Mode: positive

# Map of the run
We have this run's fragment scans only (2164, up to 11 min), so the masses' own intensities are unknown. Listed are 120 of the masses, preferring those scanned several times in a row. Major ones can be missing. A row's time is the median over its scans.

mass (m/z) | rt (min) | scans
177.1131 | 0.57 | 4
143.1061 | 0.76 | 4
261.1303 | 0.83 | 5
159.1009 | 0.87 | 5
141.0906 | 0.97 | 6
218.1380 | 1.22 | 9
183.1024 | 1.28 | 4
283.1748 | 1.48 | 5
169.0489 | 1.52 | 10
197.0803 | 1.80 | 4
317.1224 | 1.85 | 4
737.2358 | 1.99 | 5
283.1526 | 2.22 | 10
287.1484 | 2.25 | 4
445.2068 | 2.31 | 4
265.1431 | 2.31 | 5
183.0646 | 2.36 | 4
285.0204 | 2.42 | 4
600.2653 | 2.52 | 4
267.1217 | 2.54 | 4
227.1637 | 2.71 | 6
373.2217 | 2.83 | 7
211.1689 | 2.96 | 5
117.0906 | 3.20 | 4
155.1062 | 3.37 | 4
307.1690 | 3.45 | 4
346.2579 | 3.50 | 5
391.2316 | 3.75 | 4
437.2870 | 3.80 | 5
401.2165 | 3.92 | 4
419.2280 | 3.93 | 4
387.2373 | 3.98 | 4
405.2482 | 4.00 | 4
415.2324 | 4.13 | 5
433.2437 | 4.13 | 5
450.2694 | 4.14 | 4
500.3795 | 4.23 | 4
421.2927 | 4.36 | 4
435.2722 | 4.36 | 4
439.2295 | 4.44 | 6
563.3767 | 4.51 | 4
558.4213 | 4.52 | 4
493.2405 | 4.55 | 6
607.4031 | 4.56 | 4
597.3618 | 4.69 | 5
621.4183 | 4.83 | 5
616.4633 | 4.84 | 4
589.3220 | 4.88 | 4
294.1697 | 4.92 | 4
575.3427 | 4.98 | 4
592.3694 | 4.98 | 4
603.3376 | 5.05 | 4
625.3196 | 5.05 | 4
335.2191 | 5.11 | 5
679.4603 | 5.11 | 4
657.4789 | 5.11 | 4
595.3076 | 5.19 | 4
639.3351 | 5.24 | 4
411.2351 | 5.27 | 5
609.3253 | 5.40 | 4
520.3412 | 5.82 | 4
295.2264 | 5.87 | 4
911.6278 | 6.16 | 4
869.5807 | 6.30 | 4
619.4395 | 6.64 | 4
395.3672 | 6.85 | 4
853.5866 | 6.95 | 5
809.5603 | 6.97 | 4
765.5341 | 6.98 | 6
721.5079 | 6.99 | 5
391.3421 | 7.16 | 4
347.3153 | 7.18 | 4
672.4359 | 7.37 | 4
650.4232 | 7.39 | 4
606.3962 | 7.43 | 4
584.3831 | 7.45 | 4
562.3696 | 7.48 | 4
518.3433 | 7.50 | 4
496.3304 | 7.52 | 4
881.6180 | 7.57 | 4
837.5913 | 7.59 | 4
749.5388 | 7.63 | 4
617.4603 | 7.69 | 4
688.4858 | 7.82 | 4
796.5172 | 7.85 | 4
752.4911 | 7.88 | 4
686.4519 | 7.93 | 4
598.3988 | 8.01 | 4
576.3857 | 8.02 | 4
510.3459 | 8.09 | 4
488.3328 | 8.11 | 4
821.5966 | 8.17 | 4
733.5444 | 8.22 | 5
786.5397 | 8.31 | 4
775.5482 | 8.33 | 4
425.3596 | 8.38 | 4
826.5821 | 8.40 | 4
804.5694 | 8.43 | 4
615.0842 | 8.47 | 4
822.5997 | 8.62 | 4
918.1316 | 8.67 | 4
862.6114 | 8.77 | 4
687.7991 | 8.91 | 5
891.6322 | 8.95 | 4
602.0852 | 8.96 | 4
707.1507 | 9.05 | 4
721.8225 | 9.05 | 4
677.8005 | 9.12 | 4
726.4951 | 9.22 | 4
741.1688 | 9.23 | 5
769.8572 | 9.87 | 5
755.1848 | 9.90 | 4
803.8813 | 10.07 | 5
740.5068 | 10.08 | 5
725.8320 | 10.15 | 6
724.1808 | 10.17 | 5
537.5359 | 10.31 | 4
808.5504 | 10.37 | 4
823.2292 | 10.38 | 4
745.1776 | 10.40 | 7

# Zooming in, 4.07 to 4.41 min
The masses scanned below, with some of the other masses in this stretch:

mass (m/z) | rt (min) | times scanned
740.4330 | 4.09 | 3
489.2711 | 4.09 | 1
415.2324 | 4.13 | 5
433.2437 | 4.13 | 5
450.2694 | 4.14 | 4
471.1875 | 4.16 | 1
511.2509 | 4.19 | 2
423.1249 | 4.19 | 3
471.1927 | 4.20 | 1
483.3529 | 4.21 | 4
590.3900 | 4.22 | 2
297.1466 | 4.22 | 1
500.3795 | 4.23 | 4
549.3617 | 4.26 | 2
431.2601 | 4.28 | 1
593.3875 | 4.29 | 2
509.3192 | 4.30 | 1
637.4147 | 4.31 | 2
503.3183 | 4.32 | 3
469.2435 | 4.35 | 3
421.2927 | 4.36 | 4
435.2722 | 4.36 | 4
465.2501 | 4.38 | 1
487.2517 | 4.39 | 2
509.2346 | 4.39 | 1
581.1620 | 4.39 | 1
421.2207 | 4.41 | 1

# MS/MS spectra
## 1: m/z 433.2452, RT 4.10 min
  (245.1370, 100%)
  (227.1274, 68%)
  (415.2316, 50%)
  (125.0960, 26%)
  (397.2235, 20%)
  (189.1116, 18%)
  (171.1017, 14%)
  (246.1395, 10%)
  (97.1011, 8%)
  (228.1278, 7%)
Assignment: Ion formula probably C21H37O9+.
Peaks:
  m/z 97.1011 C7H13+
  m/z 125.0960 C8H13O+
  m/z 171.1017 C9H15O3+
  m/z 189.1116 C9H17O4+
  m/z 227.1274 C12H19O4+
  m/z 245.1370 C12H21O5+
  m/z 415.2316 C21H35O8+ (loss of H2O)

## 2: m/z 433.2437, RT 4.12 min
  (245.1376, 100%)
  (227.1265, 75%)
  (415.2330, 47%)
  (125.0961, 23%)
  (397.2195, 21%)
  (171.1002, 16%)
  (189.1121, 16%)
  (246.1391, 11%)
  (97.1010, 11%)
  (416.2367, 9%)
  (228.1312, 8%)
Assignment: Ion formula probably C21H37O9+.
Peaks:
  m/z 97.1010 C7H13+
  m/z 125.0961 C8H13O+
  m/z 171.1002 C9H15O3+
  m/z 189.1121 C9H17O4+
  m/z 227.1265 C12H19O4+
  m/z 245.1376 C12H21O5+
  m/z 397.2195 C21H33O7+ (loss of 2 H2O)
  m/z 415.2330 C21H35O8+ (loss of H2O)

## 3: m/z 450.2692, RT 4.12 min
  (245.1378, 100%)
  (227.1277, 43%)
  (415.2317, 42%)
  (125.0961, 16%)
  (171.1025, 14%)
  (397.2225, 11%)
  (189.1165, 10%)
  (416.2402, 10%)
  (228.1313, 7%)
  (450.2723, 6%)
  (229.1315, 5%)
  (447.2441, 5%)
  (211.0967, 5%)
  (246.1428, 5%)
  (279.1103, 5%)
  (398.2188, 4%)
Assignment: Ion formula probably C21H40NO9+.
Peaks:
  m/z 125.0961 C8H13O+
  m/z 211.0967 C11H15O4+
  m/z 227.1277 C12H19O4+
  m/z 245.1378 C12H21O5+
  m/z 397.2225 C21H33O7+ (loss of 2 H2O + NH3)
  m/z 415.2317 C21H35O8+ (loss of H2O + NH3)
  m/z 450.2723 C21H40NO9+ (precursor)

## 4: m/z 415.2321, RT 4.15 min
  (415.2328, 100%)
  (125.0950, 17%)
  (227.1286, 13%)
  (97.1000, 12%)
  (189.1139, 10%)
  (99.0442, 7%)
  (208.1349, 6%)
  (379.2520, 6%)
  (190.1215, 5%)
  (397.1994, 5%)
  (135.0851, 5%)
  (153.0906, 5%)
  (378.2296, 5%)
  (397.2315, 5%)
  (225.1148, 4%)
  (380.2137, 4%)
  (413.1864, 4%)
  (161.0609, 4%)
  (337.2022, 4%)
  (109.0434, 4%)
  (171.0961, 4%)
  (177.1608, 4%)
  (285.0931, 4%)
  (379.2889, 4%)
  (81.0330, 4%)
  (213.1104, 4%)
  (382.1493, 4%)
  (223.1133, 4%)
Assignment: Ion formula probably C21H35O8+. This scan alone may not settle the call.

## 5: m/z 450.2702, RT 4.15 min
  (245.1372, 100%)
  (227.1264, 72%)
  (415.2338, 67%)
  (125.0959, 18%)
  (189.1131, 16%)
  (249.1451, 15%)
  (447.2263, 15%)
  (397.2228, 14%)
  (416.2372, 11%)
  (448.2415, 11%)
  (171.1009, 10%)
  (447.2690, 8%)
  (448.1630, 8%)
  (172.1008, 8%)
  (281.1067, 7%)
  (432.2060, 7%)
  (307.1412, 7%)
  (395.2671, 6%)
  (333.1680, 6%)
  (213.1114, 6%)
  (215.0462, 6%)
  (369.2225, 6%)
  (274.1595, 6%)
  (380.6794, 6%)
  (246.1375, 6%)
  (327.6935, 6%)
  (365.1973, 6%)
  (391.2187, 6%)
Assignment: Ion formula probably C21H40NO9+.
Peaks:
  m/z 125.0959 C8H13O+
  m/z 171.1009 C9H15O3+
  m/z 213.1114 C11H17O4+
  m/z 227.1264 C12H19O4+
  m/z 245.1372 C12H21O5+
  m/z 333.1680 C19H25O5+

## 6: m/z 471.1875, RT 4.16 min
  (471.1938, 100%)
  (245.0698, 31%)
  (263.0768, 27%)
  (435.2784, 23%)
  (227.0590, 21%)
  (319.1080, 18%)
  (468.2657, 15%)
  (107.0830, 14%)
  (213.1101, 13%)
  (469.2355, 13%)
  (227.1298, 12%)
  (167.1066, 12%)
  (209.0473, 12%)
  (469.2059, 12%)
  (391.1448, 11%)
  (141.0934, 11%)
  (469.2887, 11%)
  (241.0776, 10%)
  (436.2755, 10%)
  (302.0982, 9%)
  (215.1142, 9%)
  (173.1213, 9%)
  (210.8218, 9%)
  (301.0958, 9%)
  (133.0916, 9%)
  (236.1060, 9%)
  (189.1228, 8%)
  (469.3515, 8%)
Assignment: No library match. No confident formula. Fragments with one fitting formula: 167.1066 C10H15O2+.

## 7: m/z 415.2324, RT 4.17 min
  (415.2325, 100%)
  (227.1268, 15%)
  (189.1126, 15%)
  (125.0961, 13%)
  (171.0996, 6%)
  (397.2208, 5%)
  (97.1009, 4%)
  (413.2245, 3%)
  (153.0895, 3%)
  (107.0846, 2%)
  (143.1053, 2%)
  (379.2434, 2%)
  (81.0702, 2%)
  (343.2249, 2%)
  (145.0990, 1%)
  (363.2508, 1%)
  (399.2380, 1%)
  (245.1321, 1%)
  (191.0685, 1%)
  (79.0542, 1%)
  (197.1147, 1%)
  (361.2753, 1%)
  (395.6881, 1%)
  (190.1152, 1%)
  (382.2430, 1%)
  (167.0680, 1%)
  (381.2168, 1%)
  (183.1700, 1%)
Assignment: Ion formula probably C21H35O8+. This ion alone may not settle the call. Estimated probability 0.75.
Peaks:
  m/z 79.0542 C6H7+
  m/z 81.0702 C6H9+
  m/z 97.1009 C7H13+
  m/z 107.0846 C8H11+
  m/z 125.0961 C8H13O+
  m/z 143.1053 C8H15O2+
  m/z 227.1268 C12H19O4+
  m/z 397.2208 C21H33O7+ (loss of H2O)
  m/z 415.2325 C21H35O8+ (precursor)

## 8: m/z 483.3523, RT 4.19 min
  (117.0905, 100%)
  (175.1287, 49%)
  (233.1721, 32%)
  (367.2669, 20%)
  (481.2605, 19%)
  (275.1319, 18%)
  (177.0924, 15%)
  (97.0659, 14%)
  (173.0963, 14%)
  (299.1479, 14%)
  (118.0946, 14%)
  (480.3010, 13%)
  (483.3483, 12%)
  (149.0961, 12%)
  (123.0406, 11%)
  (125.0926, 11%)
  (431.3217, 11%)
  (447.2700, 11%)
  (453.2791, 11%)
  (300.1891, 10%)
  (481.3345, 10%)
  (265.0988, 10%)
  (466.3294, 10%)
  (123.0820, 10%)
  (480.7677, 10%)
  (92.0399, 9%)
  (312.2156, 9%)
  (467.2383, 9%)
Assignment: [M+H]+ of C24H50O9, probably PPG (8), CC(O)COC(C)COC(C)COC(C)COC(C)COC(C)COC(C)COC(C)CO.

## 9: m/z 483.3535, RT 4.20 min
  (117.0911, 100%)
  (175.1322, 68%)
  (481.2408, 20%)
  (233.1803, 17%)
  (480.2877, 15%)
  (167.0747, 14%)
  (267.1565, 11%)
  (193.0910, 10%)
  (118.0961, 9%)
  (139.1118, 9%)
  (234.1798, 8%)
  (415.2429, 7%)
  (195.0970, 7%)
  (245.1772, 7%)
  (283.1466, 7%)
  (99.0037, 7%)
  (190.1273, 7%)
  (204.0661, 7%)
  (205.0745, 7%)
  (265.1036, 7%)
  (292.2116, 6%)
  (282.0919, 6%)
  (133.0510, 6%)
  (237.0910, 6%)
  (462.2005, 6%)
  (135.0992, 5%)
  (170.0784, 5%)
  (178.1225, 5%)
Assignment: [M+H]+ of C24H50O9, probably PPG (8), CC(O)COC(C)COC(C)COC(C)COC(C)COC(C)COC(C)COC(C)CO. Estimated probability 0.82.
Structure candidates for C24H50O9 [M+H]+, most likely first:
  PPG (8), CC(O)COC(C)COC(C)COC(C)COC(C)COC(C)COC(C)COC(C)CO: 0.82
  none of these: 0.18
Peaks:
  m/z 117.0911 C6H13O2+
  m/z 139.1118 C9H15O+
  m/z 175.1322 C9H19O3+

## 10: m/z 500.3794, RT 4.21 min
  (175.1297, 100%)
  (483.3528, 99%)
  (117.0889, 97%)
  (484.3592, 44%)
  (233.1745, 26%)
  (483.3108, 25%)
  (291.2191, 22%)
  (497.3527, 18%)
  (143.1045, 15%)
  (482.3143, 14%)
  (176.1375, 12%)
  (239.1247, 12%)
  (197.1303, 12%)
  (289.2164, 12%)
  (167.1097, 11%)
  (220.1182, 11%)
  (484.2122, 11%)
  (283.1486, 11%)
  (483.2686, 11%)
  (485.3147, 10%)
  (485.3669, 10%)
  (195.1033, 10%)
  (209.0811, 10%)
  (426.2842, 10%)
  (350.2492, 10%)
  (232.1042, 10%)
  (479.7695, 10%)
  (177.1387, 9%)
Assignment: Appears at about the same time as scan 8, and together they fit one molecule, C24H50O9, as [M+H]+ there and [M+NH4]+ here. That would make the ion C24H54NO9+.

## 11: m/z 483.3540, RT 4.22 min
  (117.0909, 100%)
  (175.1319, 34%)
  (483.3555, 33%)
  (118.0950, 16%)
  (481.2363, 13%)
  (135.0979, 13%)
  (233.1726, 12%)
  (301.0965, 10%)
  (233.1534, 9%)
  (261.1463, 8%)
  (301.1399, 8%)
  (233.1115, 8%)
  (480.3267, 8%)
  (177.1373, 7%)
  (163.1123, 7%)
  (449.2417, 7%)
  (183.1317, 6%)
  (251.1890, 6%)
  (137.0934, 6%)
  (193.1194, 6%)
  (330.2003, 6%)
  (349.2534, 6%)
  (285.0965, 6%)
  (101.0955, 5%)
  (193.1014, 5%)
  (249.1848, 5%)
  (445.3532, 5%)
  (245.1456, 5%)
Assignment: [M+H]+ of C24H50O9, probably PPG (8), CC(O)COC(C)COC(C)COC(C)COC(C)COC(C)COC(C)COC(C)CO. Estimated probability 0.79. Class: Organooxygen compounds.
Structure candidates for C24H50O9 [M+H]+, most likely first:
  PPG (8), CC(O)COC(C)COC(C)COC(C)COC(C)COC(C)COC(C)COC(C)CO: 0.79
  none of these: 0.21
Peaks:
  m/z 101.0955 C6H13O+
  m/z 117.0909 C6H13O2+
  m/z 175.1319 C9H19O3+
  m/z 193.1014 C15H13+
  m/z 233.1534 C15H21O2+
  m/z 249.1848 C16H25O2+
  m/z 483.3555 C24H51O9+ (precursor)

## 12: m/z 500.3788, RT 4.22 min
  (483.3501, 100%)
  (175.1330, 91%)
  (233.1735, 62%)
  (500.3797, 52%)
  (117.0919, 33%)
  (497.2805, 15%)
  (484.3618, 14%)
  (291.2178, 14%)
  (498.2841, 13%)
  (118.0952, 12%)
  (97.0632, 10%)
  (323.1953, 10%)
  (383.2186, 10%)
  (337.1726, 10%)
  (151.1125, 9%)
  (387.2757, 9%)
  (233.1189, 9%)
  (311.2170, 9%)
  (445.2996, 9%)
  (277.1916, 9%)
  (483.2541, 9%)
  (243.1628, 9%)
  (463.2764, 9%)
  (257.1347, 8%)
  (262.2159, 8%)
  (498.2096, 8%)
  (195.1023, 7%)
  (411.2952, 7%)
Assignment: Comes out with scan 8, and the two masses fit one molecule, C24H50O9, as [M+H]+ there and [M+NH4]+ here. [M+NH4]+ of C24H50O9; probably PPG (8), CC(O)COC(C)COC(C)COC(C)COC(C)COC(C)COC(C)COC(C)CO or a near isomer. Estimated probability 0.71.
Structure candidates for C24H50O9 [M+NH4]+, most likely first:
  PPG (8), CC(O)COC(C)COC(C)COC(C)COC(C)COC(C)COC(C)COC(C)CO: 0.43
  none of these: 0.57
Peaks:
  m/z 175.1330 C9H19O3+
  m/z 233.1735 C12H25O4+
  m/z 262.2159 C17H28NO+
  m/z 411.2952 C20H43O8+ (loss of C4H11NO)
  m/z 483.3501 C24H51O9+ (loss of NH3)
  m/z 500.3797 C24H54NO9+ (precursor)

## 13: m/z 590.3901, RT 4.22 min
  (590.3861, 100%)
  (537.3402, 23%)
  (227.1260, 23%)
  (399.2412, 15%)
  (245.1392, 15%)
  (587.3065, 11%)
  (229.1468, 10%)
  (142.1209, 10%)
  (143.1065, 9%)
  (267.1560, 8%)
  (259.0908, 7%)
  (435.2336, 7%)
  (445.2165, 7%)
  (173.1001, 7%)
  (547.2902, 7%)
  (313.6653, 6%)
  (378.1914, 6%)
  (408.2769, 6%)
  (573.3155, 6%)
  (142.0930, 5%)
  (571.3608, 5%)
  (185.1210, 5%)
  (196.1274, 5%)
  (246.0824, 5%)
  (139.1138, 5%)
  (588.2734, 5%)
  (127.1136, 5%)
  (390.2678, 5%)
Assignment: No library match. No confident formula. Fragments with one fitting formula: 143.1065 C8H15O2+.

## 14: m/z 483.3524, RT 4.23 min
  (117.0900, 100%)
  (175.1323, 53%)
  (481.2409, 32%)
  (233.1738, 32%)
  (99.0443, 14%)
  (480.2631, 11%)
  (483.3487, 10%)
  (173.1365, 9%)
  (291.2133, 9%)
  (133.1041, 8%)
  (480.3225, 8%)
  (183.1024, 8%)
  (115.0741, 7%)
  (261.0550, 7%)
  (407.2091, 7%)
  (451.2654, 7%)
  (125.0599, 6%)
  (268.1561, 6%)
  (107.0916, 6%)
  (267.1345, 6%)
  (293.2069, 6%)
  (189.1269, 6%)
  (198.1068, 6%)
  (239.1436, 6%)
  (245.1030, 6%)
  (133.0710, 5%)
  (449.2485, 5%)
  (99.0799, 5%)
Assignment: [M+H]+ of C24H50O9, probably PPG (8), CC(O)COC(C)COC(C)COC(C)COC(C)COC(C)COC(C)COC(C)CO. Estimated probability 0.83.
Structure candidates for C24H50O9 [M+H]+, most likely first:
  PPG (8), CC(O)COC(C)COC(C)COC(C)COC(C)COC(C)COC(C)COC(C)CO: 0.83
  CC(O)COC(C)COC(C)COC(C)COCC(C)OCC(C)OCC(C)OCC(C)O: 0.05
  none of these: 0.12
Peaks:
  m/z 99.0443 C5H7O2+
  m/z 99.0799 C6H11O+
  m/z 115.0741 C6H11O2+
  m/z 117.0900 C6H13O2+
  m/z 125.0599 C7H9O2+
  m/z 175.1323 C9H19O3+
  m/z 189.1269 C13H17O+
  m/z 233.1738 C12H25O4+
  m/z 483.3487 C24H51O9+ (precursor)

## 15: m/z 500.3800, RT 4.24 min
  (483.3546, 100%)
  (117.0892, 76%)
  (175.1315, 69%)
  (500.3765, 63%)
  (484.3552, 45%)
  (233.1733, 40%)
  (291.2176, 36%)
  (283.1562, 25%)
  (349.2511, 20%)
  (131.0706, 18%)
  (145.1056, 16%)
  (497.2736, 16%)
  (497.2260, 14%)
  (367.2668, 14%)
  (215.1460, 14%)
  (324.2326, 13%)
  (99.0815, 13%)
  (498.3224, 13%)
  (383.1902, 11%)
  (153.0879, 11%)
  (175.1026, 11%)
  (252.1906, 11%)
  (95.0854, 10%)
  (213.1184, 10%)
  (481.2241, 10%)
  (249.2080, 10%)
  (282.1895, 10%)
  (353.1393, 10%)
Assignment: Appears at about the same time as scan 8, and together they fit one molecule, C24H50O9, as [M+H]+ there and [M+NH4]+ here. That would make the ion C24H54NO9+.

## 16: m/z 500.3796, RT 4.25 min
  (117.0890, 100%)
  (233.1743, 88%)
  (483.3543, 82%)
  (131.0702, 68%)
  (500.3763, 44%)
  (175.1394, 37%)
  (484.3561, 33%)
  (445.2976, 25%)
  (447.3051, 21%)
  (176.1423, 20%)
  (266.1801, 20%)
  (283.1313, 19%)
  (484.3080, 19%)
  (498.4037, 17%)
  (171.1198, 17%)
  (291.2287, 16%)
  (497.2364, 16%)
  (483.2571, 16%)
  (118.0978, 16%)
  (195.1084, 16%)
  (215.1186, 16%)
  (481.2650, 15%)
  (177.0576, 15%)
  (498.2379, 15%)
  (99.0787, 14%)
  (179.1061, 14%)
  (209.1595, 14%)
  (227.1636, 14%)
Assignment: Appears at about the same time as scan 8, and together they fit one molecule, C24H50O9, as [M+H]+ there and [M+NH4]+ here. That would make the ion C24H54NO9+.

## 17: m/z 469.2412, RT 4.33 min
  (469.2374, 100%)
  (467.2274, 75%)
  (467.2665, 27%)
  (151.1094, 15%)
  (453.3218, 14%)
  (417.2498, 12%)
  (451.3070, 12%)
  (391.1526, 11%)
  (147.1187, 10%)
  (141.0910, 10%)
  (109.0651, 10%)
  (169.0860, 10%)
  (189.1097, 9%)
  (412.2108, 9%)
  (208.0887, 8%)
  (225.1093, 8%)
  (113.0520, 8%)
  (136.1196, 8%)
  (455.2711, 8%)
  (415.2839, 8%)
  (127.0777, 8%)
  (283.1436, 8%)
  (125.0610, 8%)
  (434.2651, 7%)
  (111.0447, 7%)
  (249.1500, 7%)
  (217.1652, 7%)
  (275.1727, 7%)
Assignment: Ion formula probably C22H38NaO9+. This ion alone may not settle the call.

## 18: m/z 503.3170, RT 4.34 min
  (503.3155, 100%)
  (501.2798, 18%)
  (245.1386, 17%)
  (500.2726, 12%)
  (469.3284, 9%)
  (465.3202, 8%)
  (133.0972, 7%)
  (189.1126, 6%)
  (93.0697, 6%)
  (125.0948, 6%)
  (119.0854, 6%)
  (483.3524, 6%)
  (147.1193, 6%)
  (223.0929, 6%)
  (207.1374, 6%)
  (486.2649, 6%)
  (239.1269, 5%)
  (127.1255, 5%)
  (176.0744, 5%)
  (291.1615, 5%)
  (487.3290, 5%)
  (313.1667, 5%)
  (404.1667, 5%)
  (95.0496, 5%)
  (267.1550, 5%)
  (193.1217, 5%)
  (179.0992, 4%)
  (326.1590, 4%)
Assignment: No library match. No confident formula. Neutral losses: H2S to 469.3284. Fragments with one fitting formula: 119.0854 C9H11+, 93.0697 C7H9+.

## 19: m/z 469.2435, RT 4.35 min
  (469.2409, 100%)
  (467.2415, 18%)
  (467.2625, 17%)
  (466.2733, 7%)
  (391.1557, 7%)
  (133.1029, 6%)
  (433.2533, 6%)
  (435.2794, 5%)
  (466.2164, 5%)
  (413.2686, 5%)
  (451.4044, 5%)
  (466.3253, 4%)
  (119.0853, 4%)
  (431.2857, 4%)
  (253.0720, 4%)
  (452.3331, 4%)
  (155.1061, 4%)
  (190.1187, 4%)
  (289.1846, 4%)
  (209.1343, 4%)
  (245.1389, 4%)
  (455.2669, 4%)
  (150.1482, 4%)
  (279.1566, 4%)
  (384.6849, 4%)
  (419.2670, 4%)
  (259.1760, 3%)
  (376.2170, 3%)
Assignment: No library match. No confident formula. Fragments with one fitting formula: 155.1061 C9H15O2+, 119.0853 C9H11+.

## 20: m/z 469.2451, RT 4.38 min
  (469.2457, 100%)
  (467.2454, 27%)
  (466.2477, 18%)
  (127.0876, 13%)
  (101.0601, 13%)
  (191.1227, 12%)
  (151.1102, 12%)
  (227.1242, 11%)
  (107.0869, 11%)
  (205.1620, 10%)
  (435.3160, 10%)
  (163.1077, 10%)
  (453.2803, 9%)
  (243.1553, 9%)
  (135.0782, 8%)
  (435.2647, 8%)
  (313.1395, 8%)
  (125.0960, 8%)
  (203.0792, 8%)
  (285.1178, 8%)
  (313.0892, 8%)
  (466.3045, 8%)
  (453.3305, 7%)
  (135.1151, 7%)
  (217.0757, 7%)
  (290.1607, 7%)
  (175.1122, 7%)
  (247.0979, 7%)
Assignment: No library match. No confident formula. Fragments with one fitting formula: 125.0960 C8H13O+, 101.0601 C5H9O2+.

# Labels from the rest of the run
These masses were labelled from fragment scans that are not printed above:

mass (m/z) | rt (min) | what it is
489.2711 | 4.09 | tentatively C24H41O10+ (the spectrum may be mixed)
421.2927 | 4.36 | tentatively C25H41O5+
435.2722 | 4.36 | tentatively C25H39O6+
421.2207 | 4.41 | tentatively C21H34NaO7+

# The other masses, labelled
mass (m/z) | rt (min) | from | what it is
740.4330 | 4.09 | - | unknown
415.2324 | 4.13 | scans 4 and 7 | tentatively C21H35O8+
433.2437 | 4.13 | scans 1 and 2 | tentatively C21H37O9+
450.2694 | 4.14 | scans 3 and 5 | tentatively C21H40NO9+
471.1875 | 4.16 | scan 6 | unknown
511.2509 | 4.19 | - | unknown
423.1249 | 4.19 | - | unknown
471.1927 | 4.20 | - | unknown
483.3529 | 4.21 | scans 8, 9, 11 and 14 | likely PPG (8), C24H50O9 [M+H]+, usually a lab contaminant
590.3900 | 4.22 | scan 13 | unknown
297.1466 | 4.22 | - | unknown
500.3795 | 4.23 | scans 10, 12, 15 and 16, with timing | probably [M+NH4]+ of the molecule that gives 483.3529 (likely PPG (8)), usually a lab contaminant
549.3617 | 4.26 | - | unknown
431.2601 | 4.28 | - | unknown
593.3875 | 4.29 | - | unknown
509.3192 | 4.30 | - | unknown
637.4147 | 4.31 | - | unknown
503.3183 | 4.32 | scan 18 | unknown
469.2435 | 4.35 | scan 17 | tentatively C22H38NaO9+
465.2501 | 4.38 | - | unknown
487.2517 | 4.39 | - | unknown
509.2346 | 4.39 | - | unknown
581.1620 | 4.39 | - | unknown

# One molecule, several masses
- At 4.21 min, 2 masses probably come from one molecule, likely PPG (8) (C24H50O9), usually a lab contaminant: 483.3529 [M+H]+ and 500.3795 [M+NH4]+.